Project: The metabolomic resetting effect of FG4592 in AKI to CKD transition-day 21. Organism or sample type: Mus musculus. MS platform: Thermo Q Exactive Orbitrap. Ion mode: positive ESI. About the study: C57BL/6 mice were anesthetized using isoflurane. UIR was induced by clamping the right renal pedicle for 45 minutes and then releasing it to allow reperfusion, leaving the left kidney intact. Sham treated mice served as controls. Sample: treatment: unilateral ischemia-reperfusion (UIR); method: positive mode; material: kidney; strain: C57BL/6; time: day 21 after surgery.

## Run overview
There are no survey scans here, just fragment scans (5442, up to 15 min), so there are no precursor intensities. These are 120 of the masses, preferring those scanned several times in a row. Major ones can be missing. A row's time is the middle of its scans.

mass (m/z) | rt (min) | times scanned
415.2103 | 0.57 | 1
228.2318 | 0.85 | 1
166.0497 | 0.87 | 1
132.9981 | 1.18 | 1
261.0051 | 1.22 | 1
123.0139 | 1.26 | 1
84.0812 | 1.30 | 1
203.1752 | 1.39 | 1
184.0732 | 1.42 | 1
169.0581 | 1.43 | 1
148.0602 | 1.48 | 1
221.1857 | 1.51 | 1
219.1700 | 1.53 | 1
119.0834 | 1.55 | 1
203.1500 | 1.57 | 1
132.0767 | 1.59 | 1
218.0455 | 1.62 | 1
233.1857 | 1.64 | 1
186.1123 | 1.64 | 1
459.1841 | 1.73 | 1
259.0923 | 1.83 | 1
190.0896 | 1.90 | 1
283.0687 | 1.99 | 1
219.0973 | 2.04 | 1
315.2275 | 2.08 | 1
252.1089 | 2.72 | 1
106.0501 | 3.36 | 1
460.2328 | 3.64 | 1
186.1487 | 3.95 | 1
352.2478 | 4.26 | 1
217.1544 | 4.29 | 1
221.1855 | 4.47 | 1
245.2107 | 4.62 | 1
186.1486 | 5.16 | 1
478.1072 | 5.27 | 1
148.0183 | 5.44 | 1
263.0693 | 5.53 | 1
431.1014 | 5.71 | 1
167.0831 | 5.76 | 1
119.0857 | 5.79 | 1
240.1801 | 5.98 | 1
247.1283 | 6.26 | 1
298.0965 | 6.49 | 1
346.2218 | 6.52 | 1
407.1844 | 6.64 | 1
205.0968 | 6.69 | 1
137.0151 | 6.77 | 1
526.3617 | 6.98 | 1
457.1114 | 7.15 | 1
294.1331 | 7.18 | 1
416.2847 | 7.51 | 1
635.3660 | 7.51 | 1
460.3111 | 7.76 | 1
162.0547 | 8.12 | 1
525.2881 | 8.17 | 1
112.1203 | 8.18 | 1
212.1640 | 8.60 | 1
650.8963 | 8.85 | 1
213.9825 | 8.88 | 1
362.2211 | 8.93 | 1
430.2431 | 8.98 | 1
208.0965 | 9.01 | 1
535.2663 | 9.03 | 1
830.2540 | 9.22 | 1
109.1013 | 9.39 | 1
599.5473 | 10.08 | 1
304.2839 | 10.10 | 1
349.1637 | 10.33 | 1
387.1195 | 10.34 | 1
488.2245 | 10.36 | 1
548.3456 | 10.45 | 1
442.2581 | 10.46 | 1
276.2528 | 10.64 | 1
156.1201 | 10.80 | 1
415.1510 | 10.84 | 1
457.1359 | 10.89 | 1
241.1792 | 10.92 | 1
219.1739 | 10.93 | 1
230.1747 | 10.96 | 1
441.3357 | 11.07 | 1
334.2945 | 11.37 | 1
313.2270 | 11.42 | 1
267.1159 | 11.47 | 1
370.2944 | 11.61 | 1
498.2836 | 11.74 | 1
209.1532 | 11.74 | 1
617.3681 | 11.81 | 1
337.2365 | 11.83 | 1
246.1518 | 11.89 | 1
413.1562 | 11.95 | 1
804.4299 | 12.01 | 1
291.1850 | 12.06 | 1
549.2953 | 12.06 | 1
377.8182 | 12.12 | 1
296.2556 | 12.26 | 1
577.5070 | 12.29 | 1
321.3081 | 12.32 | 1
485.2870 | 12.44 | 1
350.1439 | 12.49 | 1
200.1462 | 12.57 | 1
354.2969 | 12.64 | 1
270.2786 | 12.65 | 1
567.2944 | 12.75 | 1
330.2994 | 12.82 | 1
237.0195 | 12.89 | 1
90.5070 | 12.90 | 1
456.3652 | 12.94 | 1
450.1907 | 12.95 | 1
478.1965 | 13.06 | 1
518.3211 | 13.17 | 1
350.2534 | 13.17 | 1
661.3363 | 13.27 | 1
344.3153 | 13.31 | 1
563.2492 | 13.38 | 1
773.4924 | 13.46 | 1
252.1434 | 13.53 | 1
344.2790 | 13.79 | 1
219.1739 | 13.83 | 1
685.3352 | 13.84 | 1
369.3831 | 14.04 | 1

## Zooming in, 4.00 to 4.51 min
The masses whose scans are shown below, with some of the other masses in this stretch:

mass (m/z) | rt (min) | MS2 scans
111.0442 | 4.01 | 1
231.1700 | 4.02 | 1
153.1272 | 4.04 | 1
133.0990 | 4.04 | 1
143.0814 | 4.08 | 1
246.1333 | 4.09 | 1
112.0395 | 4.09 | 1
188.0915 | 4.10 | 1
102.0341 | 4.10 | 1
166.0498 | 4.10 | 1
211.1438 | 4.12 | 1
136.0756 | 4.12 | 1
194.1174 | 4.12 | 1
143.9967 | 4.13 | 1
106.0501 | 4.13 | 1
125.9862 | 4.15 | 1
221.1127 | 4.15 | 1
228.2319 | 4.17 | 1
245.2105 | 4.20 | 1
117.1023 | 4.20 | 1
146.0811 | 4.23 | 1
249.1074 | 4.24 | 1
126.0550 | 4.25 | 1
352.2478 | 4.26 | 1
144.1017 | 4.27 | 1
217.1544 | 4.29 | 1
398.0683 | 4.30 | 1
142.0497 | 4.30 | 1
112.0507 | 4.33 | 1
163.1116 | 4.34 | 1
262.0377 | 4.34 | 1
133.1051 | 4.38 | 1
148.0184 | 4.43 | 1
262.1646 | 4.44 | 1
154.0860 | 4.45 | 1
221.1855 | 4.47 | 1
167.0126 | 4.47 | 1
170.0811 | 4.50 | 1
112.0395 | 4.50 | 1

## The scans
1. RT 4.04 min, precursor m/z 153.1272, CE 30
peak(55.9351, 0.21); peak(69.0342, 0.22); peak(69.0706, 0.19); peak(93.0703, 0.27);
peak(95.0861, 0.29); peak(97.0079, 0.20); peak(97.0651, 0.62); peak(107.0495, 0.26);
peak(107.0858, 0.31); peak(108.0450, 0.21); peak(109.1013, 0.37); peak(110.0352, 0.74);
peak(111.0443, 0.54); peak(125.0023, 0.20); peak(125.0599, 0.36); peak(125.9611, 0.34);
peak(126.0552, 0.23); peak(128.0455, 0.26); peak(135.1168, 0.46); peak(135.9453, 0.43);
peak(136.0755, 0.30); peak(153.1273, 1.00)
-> Ion formula C10H17O+; adduct and structure open. The spectrum may be mixed.

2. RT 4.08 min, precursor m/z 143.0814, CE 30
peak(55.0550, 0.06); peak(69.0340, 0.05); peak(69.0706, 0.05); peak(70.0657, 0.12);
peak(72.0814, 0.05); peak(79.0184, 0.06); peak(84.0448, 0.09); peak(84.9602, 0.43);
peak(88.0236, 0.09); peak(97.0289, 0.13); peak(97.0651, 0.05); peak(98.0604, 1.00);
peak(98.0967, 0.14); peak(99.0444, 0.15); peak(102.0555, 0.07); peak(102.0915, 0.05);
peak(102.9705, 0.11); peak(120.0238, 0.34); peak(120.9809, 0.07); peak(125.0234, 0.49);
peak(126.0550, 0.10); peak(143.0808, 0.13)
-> Likely formula C6H10N2O2 ([M+H]+, ion C6H11N2O2+). The spectrum may be mixed.

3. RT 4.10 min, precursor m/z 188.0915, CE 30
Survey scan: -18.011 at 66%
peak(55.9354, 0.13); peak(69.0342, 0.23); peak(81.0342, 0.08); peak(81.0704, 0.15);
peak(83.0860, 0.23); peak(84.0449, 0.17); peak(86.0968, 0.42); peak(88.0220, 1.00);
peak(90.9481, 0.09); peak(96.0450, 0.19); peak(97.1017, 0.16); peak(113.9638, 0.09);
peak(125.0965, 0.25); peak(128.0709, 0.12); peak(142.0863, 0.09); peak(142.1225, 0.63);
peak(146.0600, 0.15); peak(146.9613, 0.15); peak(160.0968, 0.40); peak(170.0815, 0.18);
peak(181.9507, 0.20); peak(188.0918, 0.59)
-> Likely formula C8H13NO4 ([M+H]+, ion C8H14NO4+).

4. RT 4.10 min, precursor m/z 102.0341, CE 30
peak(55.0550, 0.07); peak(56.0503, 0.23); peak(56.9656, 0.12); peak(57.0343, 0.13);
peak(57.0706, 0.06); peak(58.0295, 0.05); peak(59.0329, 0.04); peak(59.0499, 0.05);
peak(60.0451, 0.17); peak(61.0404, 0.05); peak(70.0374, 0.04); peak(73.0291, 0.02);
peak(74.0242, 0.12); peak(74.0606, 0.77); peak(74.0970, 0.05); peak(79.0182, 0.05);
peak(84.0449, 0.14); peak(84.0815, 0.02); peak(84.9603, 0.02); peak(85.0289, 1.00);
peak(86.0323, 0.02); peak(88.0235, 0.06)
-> Not annotated. The spectrum may be mixed.

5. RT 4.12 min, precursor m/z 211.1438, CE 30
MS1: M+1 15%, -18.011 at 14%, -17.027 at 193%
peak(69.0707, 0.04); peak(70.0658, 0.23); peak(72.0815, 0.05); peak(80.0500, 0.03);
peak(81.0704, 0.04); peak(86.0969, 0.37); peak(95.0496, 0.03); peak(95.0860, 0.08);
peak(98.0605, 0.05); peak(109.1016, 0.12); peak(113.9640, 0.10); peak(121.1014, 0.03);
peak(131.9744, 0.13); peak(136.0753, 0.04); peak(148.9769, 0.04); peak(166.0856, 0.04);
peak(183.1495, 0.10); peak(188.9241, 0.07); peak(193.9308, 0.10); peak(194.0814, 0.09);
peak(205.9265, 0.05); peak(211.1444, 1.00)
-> Ion formula C11H19N2O2+; adduct and structure open. Confidence 0.98. Class: Carboxylic acids and derivatives.
Assigned peaks:
69.0707 C5H9+
70.0658 C4H8N+
72.0815 C4H10N+
80.0500 C5H6N+
81.0704 C6H9+
86.0969 C5H12N+
95.0496 C6H7O+
95.0860 C7H11+
98.0605 C5H8NO+
109.1016 C8H13+
121.1014 C9H13+ (loss of C2H6N2O2)
136.0753 C8H10NO+ (loss of C3H9NO)
183.1495 C10H19N2O+ (loss of CO)
211.1444 precursor

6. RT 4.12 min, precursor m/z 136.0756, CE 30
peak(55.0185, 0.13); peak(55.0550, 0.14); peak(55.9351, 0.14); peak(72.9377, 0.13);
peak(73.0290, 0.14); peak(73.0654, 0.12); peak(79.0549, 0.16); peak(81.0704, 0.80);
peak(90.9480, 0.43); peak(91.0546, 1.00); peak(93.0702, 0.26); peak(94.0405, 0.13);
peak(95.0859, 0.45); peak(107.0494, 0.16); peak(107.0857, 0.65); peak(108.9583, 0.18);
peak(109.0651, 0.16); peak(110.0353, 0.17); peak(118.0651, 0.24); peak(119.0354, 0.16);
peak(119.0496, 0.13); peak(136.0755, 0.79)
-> Ion formula C8H10NO+; adduct and structure open. Confidence 0.95.
Assigned peaks:
55.0185 C3H3O+ (loss of C5H7N)
55.0550 C4H7+ (loss of C4H3NO)
79.0549 C6H7+ (loss of C2H3NO)
81.0704 C6H9+ (loss of C2HNO)
91.0546 C7H7+ (loss of CH3NO)
93.0702 C7H9+ (loss of HNCO)
107.0494 C7H7O+ (loss of CH3N)
109.0651 C7H9O+ (loss of HCN)
118.0651 C8H8N+ (loss of H2O)
119.0496 C8H7O+ (loss of NH3)
136.0755 precursor

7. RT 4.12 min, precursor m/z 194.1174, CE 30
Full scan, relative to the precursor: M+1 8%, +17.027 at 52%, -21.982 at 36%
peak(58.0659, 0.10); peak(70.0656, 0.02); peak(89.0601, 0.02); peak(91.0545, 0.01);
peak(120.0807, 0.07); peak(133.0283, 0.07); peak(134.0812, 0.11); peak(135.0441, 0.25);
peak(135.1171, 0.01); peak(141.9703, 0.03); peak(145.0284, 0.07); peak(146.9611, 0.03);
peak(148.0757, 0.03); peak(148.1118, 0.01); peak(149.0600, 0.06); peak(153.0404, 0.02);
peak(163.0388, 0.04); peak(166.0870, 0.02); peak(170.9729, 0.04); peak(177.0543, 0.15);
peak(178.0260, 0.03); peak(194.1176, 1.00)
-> Best ion formula, uncertain: C11H16NO2+.

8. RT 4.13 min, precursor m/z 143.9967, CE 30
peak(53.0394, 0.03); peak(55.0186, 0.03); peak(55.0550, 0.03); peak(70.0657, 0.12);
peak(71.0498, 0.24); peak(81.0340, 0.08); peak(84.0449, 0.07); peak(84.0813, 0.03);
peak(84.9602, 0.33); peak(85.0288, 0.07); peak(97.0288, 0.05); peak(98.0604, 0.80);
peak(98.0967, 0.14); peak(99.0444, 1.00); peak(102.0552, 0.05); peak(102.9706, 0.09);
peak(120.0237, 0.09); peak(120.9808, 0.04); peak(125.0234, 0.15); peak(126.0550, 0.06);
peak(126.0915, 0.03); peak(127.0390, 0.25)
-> By mass alone: 81.0340 C5H5O+. The spectrum may be mixed.

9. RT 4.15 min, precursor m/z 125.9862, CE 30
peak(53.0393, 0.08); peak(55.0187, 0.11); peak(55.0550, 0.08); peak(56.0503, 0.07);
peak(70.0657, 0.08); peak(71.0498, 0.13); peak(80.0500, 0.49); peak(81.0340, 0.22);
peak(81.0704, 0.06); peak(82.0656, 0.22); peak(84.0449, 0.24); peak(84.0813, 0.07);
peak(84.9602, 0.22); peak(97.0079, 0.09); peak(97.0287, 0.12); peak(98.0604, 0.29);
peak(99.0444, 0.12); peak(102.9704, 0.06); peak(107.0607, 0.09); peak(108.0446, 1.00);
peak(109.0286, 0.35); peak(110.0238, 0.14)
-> No confident match or formula. The spectrum may be mixed.

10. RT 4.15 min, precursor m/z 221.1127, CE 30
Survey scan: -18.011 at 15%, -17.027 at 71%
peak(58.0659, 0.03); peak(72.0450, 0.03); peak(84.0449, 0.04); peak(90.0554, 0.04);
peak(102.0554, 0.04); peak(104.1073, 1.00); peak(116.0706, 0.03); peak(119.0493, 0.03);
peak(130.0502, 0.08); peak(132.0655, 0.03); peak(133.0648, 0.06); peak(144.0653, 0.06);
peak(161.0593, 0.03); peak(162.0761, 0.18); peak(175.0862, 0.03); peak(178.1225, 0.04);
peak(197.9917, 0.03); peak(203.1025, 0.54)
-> Likely formula C8H16N2O5 ([M+H]+, ion C8H17N2O5+). Confidence 0.84.
Possible structures for C8H16N2O5 [M+H]+ (probability):
5-amino-2-(2,3-dihydroxypropylamino)-5-oxopentanoic acid, NC(=O)CCC(NCC(O)CO)C(=O)O 0.08
CC(NC(CCC(N)=O)C(=O)O)C(O)O 0.06
none of these 0.86
Assigned peaks:
90.0554 C3H8NO2+
104.1073 C5H14NO+
130.0502 C5H8NO3+ (loss of C3H9NO2)
144.0653 C6H10NO3+ (loss of C2H7NO2)
162.0761 C6H12NO4+ (loss of C2H5NO)
203.1025 C8H15N2O4+ (loss of H2O)

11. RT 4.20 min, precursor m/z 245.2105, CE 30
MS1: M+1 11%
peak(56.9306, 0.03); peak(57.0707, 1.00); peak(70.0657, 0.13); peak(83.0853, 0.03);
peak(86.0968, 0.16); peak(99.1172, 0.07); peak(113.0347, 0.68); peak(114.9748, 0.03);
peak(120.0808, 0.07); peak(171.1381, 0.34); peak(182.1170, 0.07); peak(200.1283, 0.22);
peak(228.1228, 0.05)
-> By mass alone: 171.1381 C10H19O2+, 99.1172 C7H15+.

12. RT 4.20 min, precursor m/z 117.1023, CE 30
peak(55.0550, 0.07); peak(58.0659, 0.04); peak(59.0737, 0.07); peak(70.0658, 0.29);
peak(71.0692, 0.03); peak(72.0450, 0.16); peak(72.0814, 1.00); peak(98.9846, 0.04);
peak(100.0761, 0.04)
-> Ion formula C5H13N2O+; adduct and structure open. Confidence 1.00.
Assigned peaks:
55.0550 C4H7+ (loss of CH6N2O)
58.0659 C3H8N+ (loss of C2H5NO)
70.0658 C4H8N+ (loss of CH5NO)
72.0450 C3H6NO+ (loss of C2H7N)
72.0814 C4H10N+ (loss of CH3NO)

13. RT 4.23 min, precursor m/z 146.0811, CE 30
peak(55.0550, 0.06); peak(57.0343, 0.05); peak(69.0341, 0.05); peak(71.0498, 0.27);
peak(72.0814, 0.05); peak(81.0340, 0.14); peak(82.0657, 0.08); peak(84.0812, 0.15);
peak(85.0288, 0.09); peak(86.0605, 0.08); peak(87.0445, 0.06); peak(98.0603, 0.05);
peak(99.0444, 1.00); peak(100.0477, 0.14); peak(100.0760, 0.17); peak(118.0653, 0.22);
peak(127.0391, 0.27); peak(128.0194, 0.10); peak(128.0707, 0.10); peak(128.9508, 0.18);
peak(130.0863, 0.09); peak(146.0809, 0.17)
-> Ion formula C6H12NO3+; adduct and structure open. Confidence 0.98.
Assigned peaks:
55.0550 C4H7+ (loss of C2H5NO3)
57.0343 C3H5O+ (loss of C3H7NO2)
69.0341 C4H5O+ (loss of C2H7NO2)
71.0498 C4H7O+ (loss of C2H5NO2)
72.0814 C4H10N+ (loss of C2H2O3)
81.0340 C5H5O+
82.0657 C5H8N+ (loss of CH2O2 + H2O)
84.0812 C5H10N+ (loss of CH2O3)
85.0288 C4H5O2+ (loss of C2H7NO)
86.0605 C4H8NO+ (loss of C2H4O2)
87.0445 C4H7O2+ (loss of C2H5NO)
98.0603 C5H8NO+ (loss of CH4O2)
99.0444 C5H7O2+ (loss of CH5NO)
100.0760 C5H10NO+ (loss of CH2O2)
128.0707 C6H10NO2+ (loss of H2O)
146.0809 precursor

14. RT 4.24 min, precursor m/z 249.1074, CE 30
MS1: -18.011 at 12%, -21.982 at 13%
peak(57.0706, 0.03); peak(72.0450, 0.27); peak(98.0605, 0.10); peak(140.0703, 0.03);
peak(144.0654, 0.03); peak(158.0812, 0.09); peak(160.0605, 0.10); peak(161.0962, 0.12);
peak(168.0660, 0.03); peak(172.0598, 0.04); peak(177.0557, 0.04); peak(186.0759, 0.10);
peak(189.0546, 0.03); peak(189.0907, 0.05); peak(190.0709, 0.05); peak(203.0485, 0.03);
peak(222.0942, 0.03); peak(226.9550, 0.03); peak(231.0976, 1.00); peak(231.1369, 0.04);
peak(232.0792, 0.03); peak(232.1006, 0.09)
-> Likely formula C9H16N2O6 ([M+H]+, ion C9H17N2O6+). Confidence 0.85.
Assigned peaks:
72.0450 C3H6NO+
98.0605 C5H8NO+
158.0812 C7H12NO3+ (loss of C2H5NO3)
160.0605 C6H10NO4+ (loss of C3H7NO2)
172.0598 C7H10NO4+ (loss of C2H7NO2)
186.0759 C8H12NO4+ (loss of CH5NO2)
190.0709 C7H12NO5+ (loss of C2H5NO)
231.0976 C9H15N2O5+ (loss of H2O)

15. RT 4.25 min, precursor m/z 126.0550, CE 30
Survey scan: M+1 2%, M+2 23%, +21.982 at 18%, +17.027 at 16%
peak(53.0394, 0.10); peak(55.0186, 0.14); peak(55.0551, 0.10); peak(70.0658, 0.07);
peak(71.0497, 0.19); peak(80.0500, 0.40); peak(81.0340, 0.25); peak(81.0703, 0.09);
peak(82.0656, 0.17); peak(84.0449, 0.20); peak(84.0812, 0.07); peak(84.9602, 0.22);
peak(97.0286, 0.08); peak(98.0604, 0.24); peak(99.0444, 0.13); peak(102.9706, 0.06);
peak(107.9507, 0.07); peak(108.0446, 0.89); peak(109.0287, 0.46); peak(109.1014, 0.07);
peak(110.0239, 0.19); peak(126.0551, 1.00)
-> Ion formula C6H8NO2+; adduct and structure open. Confidence 0.99.
Assigned peaks:
53.0394 C4H5+ (loss of C2H3NO2)
55.0186 C3H3O+ (loss of C3H5NO)
55.0551 C4H7+ (loss of C2HNO2)
70.0658 C4H8N+ (loss of C2O2)
71.0497 C4H7O+ (loss of C2HNO)
80.0500 C5H6N+ (loss of CH2O2)
81.0340 C5H5O+ (loss of CH3NO)
82.0656 C5H8N+ (loss of CO2)
84.0449 C4H6NO+ (loss of C2H2O)
97.0286 C5H5O2+ (loss of CH3N)
98.0604 C5H8NO+ (loss of CO)
99.0444 C5H7O2+ (loss of HCN)
108.0446 C6H6NO+ (loss of H2O)
109.0287 C6H5O2+ (loss of NH3)
110.0239 C5H4NO2+ (loss of CH4)
126.0551 precursor

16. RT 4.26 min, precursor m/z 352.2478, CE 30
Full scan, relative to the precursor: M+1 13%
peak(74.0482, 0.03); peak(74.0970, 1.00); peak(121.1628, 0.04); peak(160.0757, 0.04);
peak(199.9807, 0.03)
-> Best ion formula, uncertain: C20H34NO4+. Confidence 0.83.
Assigned peaks:
74.0970 C4H12N+
160.0757 C10H10NO+

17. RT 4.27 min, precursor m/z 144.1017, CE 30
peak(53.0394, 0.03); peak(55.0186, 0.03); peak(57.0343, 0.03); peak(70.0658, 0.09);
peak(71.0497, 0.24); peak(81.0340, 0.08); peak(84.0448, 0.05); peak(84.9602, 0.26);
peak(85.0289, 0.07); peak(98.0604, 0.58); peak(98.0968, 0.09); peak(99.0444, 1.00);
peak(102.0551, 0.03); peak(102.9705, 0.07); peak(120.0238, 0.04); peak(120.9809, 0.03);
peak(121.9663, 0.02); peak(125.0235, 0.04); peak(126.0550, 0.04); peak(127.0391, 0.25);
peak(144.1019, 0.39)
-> Ion formula C7H14NO2+; adduct and structure open. Confidence 0.99.
Assigned peaks:
70.0658 C4H8N+ (loss of C3H6O2)
71.0497 C4H7O+ (loss of C3H7NO)
81.0340 C5H5O+
84.0448 C4H6NO+ (loss of C3H8O)
85.0289 C4H5O2+ (loss of C3H9N)
98.0604 C5H8NO+ (loss of C2H6O)
98.0968 C6H12N+ (loss of CH2O2)
99.0444 C5H7O2+ (loss of C2H7N)
144.1019 precursor

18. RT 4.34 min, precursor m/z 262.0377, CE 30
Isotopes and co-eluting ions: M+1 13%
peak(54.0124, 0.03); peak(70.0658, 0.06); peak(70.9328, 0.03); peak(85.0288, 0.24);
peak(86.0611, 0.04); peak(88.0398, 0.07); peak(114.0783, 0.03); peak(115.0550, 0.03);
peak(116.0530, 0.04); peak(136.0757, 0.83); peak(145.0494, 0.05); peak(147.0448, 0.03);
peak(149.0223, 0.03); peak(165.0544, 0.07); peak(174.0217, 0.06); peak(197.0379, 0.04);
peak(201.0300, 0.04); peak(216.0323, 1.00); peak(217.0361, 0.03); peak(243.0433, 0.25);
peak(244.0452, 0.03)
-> Likely tyrosine O-sulfate, NC(Cc1ccc(OS(=O)(=O)O)cc1)C(=O)O (C9H11NO6S, [M+H]+). Confidence 0.71.
Possible structures for C9H11NO6S [M+H]+ (probability):
tyrosine O-sulfate, NC(Cc1ccc(OS(=O)(=O)O)cc1)C(=O)O 0.71
N-sulfotyrosine, O=C(O)C(Cc1ccc(O)cc1)NS(=O)(=O)O 0.04
none of these 0.25
Assigned peaks:
70.0658 C4H8N+
85.0288 C4H5O2+
88.0398 C3H6NO2+
136.0757 C8H10NO+ tyrosine immonium
145.0494 C6H9O4+
165.0544 C9H9O3+ (loss of H3NO3S)
174.0217 C6H8NO3S+ (loss of C3H4O3)
216.0323 C8H10NO4S+ (loss of CH2O2)

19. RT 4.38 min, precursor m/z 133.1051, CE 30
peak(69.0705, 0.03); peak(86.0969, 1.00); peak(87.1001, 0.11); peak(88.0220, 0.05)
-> Likely formula C6H13NO2 ([M+H]+, ion C6H14NO2+). The selected precursor is its M+1 isotope peak. Confidence 0.74. The spectrum may be mixed.

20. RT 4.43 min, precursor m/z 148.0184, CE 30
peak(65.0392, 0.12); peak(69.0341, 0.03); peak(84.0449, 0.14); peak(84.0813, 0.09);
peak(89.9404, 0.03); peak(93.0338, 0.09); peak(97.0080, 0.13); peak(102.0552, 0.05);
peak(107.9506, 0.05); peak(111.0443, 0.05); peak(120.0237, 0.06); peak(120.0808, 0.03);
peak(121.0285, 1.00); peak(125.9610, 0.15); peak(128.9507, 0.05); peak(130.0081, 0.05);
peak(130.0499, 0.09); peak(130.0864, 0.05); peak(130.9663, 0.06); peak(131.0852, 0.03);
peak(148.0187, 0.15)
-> By mass alone: 84.0449 C4H6NO+, 65.0392 C5H5+. The spectrum may be mixed.

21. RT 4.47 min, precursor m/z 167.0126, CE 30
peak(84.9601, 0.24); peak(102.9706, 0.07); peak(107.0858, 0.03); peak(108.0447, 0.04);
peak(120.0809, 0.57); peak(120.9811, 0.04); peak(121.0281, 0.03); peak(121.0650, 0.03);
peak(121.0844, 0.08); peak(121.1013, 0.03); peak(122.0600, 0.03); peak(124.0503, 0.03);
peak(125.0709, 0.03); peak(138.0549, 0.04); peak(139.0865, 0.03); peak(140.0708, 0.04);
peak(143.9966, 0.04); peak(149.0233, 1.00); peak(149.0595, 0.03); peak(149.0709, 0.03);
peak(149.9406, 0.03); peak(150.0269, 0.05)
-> No confident match or formula. The spectrum may be mixed.

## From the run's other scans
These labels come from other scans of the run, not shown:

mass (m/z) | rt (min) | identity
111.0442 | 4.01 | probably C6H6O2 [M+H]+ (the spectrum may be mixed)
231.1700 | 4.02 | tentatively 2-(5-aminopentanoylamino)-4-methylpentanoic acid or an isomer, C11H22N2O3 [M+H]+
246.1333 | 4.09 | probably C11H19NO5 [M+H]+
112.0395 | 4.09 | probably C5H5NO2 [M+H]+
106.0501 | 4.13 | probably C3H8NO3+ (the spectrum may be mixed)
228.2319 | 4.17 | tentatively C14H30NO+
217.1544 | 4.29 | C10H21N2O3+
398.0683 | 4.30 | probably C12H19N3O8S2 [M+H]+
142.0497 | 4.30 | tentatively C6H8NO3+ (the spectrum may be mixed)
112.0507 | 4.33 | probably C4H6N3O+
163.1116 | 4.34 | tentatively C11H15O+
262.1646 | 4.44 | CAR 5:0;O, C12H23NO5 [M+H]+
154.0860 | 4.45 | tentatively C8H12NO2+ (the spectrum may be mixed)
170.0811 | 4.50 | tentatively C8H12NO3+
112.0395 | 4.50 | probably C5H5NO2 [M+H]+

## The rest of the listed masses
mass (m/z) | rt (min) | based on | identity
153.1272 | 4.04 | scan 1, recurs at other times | probably C10H17O+ (the spectrum may be mixed) (perhaps background, or a peak's tail)
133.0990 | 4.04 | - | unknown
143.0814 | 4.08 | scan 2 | probably C6H10N2O2 [M+H]+ (the spectrum may be mixed)
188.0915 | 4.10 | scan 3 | probably C8H13NO4 [M+H]+
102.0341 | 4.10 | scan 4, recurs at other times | unknown (perhaps background, or a peak's tail)
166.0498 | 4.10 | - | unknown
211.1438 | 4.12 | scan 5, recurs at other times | C11H19N2O2+ (perhaps background, or a peak's tail)
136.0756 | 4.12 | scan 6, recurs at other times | C8H10NO+ (perhaps background, or a peak's tail)
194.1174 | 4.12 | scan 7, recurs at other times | tentatively C11H16NO2+ (perhaps background, or a peak's tail)
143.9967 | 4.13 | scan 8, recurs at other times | unknown (perhaps background, or a peak's tail)
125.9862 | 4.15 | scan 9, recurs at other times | unknown (perhaps background, or a peak's tail)
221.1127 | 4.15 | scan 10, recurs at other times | probably C8H16N2O5 [M+H]+ (perhaps background, or a peak's tail)
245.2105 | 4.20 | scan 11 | unknown
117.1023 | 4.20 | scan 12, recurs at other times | C5H13N2O+ (perhaps background, or a peak's tail)
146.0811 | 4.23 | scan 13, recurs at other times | C6H12NO3+ (perhaps background, or a peak's tail)
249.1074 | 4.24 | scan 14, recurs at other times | probably C9H16N2O6 [M+H]+ (perhaps background, or a peak's tail)
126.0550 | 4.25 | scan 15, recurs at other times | C6H8NO2+ (perhaps background, or a peak's tail)
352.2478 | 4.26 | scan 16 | tentatively C20H34NO4+
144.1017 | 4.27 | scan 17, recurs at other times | C7H14NO2+ (perhaps background, or a peak's tail)
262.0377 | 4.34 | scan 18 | likely tyrosine O-sulfate, C9H11NO6S [M+H]+
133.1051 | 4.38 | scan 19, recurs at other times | perhaps an isotope peak of C6H14NO2+ (perhaps background, or a peak's tail)
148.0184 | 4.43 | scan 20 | unknown
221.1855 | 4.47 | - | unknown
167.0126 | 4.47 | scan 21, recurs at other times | unknown (perhaps background, or a peak's tail)